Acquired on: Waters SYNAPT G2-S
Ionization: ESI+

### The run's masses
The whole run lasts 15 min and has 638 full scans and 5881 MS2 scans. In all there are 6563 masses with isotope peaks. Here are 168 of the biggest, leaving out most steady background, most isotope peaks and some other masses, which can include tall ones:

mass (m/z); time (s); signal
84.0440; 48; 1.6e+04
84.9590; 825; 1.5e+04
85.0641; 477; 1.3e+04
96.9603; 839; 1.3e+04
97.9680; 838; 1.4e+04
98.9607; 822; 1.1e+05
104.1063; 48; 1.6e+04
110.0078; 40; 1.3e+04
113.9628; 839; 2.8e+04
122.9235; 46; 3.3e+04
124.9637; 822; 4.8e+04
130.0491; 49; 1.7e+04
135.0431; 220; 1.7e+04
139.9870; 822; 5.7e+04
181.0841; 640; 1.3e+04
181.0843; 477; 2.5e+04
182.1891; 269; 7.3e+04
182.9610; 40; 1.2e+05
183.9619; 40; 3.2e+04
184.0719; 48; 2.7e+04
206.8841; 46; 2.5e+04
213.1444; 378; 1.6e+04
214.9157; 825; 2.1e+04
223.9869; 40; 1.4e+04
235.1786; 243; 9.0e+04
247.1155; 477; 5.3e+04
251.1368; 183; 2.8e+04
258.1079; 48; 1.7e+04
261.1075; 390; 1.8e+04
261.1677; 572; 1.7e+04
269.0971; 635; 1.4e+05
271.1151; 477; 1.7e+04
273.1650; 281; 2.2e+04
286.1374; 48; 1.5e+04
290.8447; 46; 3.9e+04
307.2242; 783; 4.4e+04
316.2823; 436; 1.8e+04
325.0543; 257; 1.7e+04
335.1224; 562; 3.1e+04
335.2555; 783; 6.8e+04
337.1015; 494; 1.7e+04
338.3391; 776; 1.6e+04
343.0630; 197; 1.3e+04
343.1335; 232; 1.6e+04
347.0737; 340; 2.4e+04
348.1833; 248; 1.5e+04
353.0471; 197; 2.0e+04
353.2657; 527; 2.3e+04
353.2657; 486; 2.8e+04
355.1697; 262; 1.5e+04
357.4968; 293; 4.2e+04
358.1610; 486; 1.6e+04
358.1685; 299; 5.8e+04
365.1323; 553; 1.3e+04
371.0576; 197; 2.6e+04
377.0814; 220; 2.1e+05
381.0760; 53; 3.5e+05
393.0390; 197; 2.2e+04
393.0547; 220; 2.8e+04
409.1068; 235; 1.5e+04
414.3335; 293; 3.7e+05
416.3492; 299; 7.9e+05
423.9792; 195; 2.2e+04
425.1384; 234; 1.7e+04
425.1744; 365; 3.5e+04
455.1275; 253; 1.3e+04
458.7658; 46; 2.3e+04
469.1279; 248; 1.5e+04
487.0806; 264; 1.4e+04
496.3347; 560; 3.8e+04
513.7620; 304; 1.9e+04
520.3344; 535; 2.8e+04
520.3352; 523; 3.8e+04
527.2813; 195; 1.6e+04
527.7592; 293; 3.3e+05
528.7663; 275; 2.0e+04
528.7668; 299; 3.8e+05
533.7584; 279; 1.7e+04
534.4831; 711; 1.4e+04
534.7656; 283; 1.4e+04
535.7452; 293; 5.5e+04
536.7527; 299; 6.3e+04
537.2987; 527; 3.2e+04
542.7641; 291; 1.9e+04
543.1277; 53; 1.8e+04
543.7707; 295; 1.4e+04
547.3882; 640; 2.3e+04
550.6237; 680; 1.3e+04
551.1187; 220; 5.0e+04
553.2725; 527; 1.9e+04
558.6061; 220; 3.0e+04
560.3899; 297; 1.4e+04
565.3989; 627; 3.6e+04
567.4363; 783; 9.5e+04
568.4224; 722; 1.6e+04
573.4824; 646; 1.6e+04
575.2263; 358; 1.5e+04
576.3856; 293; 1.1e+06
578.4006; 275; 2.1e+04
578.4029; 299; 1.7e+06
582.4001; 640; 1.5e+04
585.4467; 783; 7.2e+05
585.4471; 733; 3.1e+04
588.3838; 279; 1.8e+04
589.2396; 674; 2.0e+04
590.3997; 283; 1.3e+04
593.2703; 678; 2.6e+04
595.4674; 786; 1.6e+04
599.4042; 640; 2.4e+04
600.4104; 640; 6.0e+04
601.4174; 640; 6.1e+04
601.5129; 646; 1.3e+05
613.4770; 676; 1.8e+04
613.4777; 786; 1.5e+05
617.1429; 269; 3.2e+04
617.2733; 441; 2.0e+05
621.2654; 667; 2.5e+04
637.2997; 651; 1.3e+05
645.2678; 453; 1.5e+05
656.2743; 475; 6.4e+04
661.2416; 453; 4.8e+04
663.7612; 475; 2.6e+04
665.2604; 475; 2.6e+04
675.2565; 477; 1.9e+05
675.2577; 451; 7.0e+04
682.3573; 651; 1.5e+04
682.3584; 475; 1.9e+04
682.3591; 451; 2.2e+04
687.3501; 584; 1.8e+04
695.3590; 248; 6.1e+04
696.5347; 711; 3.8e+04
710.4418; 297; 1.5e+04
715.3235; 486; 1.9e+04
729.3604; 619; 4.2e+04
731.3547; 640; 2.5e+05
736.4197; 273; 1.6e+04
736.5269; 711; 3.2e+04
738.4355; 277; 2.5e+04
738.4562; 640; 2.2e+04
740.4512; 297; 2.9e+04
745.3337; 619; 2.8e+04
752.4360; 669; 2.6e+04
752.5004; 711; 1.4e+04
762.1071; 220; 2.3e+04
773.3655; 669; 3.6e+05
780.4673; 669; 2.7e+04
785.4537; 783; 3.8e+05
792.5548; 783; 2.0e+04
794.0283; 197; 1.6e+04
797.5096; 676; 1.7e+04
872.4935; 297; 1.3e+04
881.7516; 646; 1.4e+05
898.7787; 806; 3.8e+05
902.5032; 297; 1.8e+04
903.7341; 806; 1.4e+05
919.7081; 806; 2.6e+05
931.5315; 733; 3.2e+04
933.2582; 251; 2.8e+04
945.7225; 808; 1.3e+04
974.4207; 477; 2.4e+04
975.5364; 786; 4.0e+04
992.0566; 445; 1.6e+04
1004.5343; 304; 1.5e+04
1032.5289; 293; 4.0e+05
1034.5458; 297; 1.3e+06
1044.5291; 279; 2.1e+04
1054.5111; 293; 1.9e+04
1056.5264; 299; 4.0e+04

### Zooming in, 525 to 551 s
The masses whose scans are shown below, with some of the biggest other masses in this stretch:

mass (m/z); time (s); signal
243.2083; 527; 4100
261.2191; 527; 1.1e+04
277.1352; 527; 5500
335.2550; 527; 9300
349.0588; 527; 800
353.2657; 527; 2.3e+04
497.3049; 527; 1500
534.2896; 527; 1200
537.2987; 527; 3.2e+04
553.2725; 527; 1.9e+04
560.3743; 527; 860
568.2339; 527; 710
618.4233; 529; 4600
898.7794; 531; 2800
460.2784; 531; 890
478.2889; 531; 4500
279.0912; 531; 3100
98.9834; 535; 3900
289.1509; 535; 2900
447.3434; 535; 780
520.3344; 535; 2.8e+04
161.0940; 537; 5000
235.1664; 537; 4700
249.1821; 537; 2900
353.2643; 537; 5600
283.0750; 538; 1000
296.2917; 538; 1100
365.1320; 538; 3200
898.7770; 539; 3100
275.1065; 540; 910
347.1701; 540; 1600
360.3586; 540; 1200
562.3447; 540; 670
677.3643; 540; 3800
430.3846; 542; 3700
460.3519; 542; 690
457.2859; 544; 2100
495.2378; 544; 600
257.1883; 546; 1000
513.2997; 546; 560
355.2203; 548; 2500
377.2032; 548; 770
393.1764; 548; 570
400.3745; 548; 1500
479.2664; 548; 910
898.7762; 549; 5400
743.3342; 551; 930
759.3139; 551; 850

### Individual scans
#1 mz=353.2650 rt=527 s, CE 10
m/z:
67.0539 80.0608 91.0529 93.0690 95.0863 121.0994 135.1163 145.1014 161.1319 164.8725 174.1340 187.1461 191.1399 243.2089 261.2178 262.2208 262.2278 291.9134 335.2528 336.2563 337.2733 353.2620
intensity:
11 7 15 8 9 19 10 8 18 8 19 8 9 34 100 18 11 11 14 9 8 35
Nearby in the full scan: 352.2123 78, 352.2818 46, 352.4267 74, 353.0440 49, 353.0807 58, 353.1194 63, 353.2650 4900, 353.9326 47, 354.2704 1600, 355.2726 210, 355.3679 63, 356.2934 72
The ion is C21H37O4+. Much of the strong signal is not assigned to this ion.

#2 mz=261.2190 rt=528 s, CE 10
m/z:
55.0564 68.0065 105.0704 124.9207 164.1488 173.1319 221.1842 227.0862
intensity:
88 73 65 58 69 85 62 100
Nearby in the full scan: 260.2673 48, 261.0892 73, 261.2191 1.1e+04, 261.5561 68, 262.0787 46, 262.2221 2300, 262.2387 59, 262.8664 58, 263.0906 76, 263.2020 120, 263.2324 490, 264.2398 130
The ion is C18H29O+. May be an in-source fragment. Much of the strong signal is not assigned to this ion.

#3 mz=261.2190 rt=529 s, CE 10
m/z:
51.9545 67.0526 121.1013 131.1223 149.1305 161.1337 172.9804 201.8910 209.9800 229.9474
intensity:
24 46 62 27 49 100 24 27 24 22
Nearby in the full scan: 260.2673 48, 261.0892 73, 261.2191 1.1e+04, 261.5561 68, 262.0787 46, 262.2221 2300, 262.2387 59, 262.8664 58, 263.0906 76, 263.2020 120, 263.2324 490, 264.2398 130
The ion is C18H29O+. May be an in-source fragment. Much of the strong signal is not assigned to this ion.

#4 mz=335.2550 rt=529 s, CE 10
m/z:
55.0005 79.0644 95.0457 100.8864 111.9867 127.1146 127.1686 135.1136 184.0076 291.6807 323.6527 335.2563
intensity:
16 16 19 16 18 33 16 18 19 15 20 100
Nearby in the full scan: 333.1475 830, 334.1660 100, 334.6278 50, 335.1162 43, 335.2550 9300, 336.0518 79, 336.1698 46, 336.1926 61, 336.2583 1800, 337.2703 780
The ion is C21H35O3+. This ion alone may not settle the call. Much of the strong signal is not assigned to this ion.

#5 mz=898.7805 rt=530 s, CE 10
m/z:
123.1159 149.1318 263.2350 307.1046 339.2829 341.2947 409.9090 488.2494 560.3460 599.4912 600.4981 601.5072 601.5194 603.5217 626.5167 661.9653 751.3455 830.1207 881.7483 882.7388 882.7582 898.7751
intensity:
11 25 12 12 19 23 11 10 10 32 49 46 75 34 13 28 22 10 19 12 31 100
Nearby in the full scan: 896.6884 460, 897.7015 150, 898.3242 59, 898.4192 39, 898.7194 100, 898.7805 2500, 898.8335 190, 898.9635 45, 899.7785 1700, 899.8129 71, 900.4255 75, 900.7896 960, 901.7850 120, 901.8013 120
Unknown.

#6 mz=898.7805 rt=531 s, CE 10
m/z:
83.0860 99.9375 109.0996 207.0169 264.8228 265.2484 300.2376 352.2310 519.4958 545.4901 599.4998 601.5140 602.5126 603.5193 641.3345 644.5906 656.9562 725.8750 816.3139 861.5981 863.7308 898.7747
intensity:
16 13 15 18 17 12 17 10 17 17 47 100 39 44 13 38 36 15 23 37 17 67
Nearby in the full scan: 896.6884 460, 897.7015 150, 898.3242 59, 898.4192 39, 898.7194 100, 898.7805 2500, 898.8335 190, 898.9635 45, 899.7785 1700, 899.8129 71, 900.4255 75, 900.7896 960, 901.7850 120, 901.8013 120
The ion is best explained as C57H104NO6+.
Assigned peaks:
898.7747 = C57H104NO6+ (precursor)
603.5193 = C38H69NO4+•
602.5126 = C38H68NO4+
601.5140 = C39H69O4+
599.4998 = C39H67O4+
545.4901 = C36H65O3+
207.0169 = C9H5NO5+•
83.0860 = C6H11+

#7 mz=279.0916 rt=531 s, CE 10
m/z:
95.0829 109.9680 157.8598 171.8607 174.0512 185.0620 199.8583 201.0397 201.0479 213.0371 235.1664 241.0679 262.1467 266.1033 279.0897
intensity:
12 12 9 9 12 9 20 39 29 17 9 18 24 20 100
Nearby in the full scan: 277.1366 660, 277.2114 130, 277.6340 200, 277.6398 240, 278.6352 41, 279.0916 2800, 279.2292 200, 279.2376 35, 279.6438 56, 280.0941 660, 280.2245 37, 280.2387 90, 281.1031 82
The ion is C18H16OP+. A better scan would help confirm this. Much of the strong signal is not assigned to this ion.

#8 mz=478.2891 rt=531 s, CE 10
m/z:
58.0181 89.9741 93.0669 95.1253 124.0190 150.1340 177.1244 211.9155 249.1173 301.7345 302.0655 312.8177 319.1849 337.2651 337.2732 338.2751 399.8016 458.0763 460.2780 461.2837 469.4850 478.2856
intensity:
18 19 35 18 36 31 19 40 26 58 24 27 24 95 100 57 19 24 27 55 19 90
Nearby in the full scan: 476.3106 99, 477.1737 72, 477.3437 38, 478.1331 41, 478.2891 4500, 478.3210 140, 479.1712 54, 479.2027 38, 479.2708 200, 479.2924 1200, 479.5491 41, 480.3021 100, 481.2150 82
Fragments are those of a lysophosphatidylethanolamine. Mass fits LPE 18:2, C23H44NO7P, as [M+H]+.
Assigned peaks:
478.2856 = C23H45NO7P+ (precursor)
460.2780 = C23H43NO6P+
337.2732 = C21H37O3+

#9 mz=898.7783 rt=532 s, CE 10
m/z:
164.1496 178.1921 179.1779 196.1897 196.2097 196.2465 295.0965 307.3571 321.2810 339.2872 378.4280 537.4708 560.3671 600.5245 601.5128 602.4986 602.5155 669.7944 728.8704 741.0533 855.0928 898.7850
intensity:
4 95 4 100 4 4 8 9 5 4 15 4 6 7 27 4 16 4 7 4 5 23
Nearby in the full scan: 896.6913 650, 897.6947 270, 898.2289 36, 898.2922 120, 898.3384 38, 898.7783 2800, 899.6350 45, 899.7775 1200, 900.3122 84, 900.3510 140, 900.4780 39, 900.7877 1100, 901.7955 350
Best ion formula, uncertain: C57H104NO6+. Much of the strong signal is not assigned to this ion.

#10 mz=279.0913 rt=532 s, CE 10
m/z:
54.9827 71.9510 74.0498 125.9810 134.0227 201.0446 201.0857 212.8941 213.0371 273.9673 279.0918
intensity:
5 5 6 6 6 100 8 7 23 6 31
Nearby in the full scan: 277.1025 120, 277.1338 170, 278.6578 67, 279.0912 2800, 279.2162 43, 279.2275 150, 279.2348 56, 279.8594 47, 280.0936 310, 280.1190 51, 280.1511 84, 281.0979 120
Tentatively Triphenylphosphine oxide, O=P(c1ccccc1)(c1ccccc1)c1ccccc1 (C18H15OP, [M+H]+). Confidence 0.64. Likely class: Benzene and substituted derivatives.
Ranked candidates for C18H15OP [M+H]+:
Triphenylphosphine oxide, O=P(c1ccccc1)(c1ccccc1)c1ccccc1 0.64
none of these 0.36
Assigned peaks:
279.0918 = C18H16OP+ (precursor)
201.0446 = C12H10OP+

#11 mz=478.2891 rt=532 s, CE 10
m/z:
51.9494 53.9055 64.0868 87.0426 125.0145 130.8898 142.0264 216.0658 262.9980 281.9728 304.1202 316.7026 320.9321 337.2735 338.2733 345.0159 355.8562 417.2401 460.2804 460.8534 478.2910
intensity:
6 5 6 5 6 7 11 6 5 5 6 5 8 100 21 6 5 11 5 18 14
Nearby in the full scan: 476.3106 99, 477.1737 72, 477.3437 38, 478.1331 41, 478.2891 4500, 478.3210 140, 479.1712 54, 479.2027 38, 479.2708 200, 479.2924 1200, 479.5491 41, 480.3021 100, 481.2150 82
lysophosphatidylethanolamine; LPE 18:2; C23H44NO7P; [M+H]+.
Assigned peaks:
478.2910 = C23H45NO7P+ (precursor)
460.2804 = C23H43NO6P+
417.2401 = C21H38O6P+
337.2735 = C21H37O3+
216.0658 = C12H10NO3+
142.0264 = C2H9NO4P+

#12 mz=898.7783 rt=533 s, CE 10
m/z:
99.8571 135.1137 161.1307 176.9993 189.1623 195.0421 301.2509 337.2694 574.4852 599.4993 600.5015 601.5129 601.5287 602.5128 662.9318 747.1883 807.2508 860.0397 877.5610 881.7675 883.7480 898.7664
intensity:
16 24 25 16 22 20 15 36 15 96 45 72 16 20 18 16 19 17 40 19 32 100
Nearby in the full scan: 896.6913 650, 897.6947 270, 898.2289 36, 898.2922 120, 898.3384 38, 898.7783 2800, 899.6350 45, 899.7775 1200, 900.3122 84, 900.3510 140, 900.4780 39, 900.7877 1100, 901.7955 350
The ion is C57H104NO6+.

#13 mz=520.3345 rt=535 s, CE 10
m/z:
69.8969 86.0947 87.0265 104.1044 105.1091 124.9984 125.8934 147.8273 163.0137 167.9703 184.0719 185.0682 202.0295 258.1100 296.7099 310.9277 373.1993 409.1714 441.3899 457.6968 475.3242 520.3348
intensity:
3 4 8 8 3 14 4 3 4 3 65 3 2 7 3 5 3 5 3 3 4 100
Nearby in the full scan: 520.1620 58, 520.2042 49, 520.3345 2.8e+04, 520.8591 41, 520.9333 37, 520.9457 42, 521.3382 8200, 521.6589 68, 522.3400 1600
Probably LPC 18:2, C26H50NO7P, as [M+H]+. Confidence 0.74.
Assigned peaks:
520.3348 = C26H51NO7P+ (precursor)
184.0719 = C5H15NO4P+
124.9984 = C2H6O4P+

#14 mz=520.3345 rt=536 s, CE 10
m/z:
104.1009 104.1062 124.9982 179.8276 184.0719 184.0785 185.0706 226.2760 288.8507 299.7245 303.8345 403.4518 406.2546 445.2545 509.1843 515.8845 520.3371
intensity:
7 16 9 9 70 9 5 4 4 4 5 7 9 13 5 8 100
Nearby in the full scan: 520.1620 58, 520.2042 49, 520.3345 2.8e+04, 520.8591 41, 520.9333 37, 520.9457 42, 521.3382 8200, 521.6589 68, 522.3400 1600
LPC 18:2, C26H50NO7P, [M+H]+; lysophosphatidylcholine by its class-specific fragments.
Assigned peaks:
520.3371 = C26H51NO7P+ (precursor)
445.2545 = C22H40NO6P+•
184.0719 = C5H15NO4P+
104.1062 = C5H14NO+

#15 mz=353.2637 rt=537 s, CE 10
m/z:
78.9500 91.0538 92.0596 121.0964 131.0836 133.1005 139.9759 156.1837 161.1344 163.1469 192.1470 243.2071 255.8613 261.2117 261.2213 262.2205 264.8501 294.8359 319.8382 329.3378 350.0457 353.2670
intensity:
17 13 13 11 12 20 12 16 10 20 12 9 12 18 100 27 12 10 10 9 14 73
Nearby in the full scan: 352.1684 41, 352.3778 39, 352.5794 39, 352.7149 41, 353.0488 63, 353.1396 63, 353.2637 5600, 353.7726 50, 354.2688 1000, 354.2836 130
The ion is C21H37O4+. A better scan would help confirm this.

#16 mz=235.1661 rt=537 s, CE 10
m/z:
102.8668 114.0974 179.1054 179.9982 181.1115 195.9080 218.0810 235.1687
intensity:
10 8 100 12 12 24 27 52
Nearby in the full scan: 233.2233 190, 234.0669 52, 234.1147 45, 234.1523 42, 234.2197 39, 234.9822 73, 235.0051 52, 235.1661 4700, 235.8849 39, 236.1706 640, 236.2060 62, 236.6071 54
Candidate ion formulas, none certain: C15H23O2+ 0.19. Losses from the precursor: C4H8 to 179.1054.

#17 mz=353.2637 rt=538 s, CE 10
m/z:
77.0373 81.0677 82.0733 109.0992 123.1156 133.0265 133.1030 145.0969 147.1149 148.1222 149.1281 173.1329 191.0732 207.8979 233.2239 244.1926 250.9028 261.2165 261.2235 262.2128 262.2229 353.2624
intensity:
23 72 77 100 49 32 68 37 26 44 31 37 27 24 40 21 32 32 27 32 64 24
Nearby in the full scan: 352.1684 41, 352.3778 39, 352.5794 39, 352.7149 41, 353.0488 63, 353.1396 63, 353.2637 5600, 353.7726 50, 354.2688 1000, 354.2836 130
The ion is C21H37O4+. A better scan would help confirm this. Much of the strong signal is not assigned to this ion.

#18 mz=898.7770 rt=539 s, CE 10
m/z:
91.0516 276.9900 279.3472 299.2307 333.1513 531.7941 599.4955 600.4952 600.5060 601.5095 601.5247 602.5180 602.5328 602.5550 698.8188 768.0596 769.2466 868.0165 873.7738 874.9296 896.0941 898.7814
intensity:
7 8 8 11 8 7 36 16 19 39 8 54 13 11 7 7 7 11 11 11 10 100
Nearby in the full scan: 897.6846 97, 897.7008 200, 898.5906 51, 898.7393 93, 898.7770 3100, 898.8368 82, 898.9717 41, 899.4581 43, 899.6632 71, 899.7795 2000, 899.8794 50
The ion is C57H104NO6+. A better scan would help confirm this.

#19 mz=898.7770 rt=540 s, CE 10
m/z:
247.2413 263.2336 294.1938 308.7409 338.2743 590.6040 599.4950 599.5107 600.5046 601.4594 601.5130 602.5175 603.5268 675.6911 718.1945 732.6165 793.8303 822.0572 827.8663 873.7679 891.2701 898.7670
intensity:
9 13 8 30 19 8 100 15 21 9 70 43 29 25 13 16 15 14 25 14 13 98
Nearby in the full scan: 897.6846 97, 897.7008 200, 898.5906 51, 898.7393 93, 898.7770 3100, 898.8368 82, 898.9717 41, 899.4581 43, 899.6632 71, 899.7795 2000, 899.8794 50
The ion is C57H104NO6+. A better scan would help confirm this.

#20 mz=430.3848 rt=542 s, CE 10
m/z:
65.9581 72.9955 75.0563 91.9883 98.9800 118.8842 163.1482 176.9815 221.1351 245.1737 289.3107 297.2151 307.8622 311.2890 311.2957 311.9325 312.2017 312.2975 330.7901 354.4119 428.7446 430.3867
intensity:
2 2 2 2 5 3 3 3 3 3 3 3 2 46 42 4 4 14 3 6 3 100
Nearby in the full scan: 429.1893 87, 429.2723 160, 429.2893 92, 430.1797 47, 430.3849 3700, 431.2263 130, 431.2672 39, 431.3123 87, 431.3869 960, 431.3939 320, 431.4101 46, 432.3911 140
Best ion formula, uncertain: C25H52NO4+. The call may need more than this one scan.

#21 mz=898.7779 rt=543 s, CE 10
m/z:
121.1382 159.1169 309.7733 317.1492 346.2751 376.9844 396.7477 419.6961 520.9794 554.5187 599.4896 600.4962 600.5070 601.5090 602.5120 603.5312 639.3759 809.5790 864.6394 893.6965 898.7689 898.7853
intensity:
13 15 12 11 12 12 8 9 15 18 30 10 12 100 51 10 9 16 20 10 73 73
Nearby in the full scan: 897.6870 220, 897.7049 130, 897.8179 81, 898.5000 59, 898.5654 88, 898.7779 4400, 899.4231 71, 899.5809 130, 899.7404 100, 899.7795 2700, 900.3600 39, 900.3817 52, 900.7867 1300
The ion is C57H104NO6+.

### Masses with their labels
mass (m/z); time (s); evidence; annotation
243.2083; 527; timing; probably an in-source fragment of the molecule that gives 353.2657 (C21H37O4+)
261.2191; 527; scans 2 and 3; probably C18H29O+ (the spectrum may be mixed)
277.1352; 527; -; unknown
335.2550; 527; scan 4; probably C21H35O3+ (the spectrum may be mixed)
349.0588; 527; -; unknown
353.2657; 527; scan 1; probably C21H37O4+ (the spectrum may be mixed)
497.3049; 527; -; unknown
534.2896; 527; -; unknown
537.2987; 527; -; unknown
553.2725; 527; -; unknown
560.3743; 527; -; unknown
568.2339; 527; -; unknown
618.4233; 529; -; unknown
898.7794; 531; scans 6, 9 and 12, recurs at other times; C57H104NO6+ (perhaps background, or a peak's tail)
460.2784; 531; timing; probably [M+H-H2O]+ of the molecule that gives 478.2889 (LPE 18:2)
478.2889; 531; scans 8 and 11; LPE 18:2, C23H44NO7P [M+H]+
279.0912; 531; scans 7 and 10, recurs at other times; tentatively Triphenylphosphine oxide, C18H15OP [M+H]+, usually a lab contaminant (perhaps background, or a peak's tail)
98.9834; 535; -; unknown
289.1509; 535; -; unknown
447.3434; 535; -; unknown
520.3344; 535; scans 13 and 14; likely LPC 18:2, C26H50NO7P [M+H]+
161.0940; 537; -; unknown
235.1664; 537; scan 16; unknown
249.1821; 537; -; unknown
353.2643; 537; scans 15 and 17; probably C21H37O4+
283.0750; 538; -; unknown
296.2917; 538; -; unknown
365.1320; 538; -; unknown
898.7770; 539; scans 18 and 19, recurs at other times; probably C57H104NO6+ (perhaps background, or a peak's tail)
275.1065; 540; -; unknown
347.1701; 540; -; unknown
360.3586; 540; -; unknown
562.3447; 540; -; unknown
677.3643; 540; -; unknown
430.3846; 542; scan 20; tentatively C25H52NO4+
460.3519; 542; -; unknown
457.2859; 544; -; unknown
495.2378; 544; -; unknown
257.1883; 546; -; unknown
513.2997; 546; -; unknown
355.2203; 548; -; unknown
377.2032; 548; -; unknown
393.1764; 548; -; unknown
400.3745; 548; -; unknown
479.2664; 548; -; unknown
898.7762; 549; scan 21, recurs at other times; probably C57H104NO6+ (perhaps background, or a peak's tail)
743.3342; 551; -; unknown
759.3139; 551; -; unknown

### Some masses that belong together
- At 531 s, 2 masses probably come from one molecule, LPE 18:2 (C23H44NO7P): 478.2889 [M+H]+ and 460.2784 [M+H-H2O]+.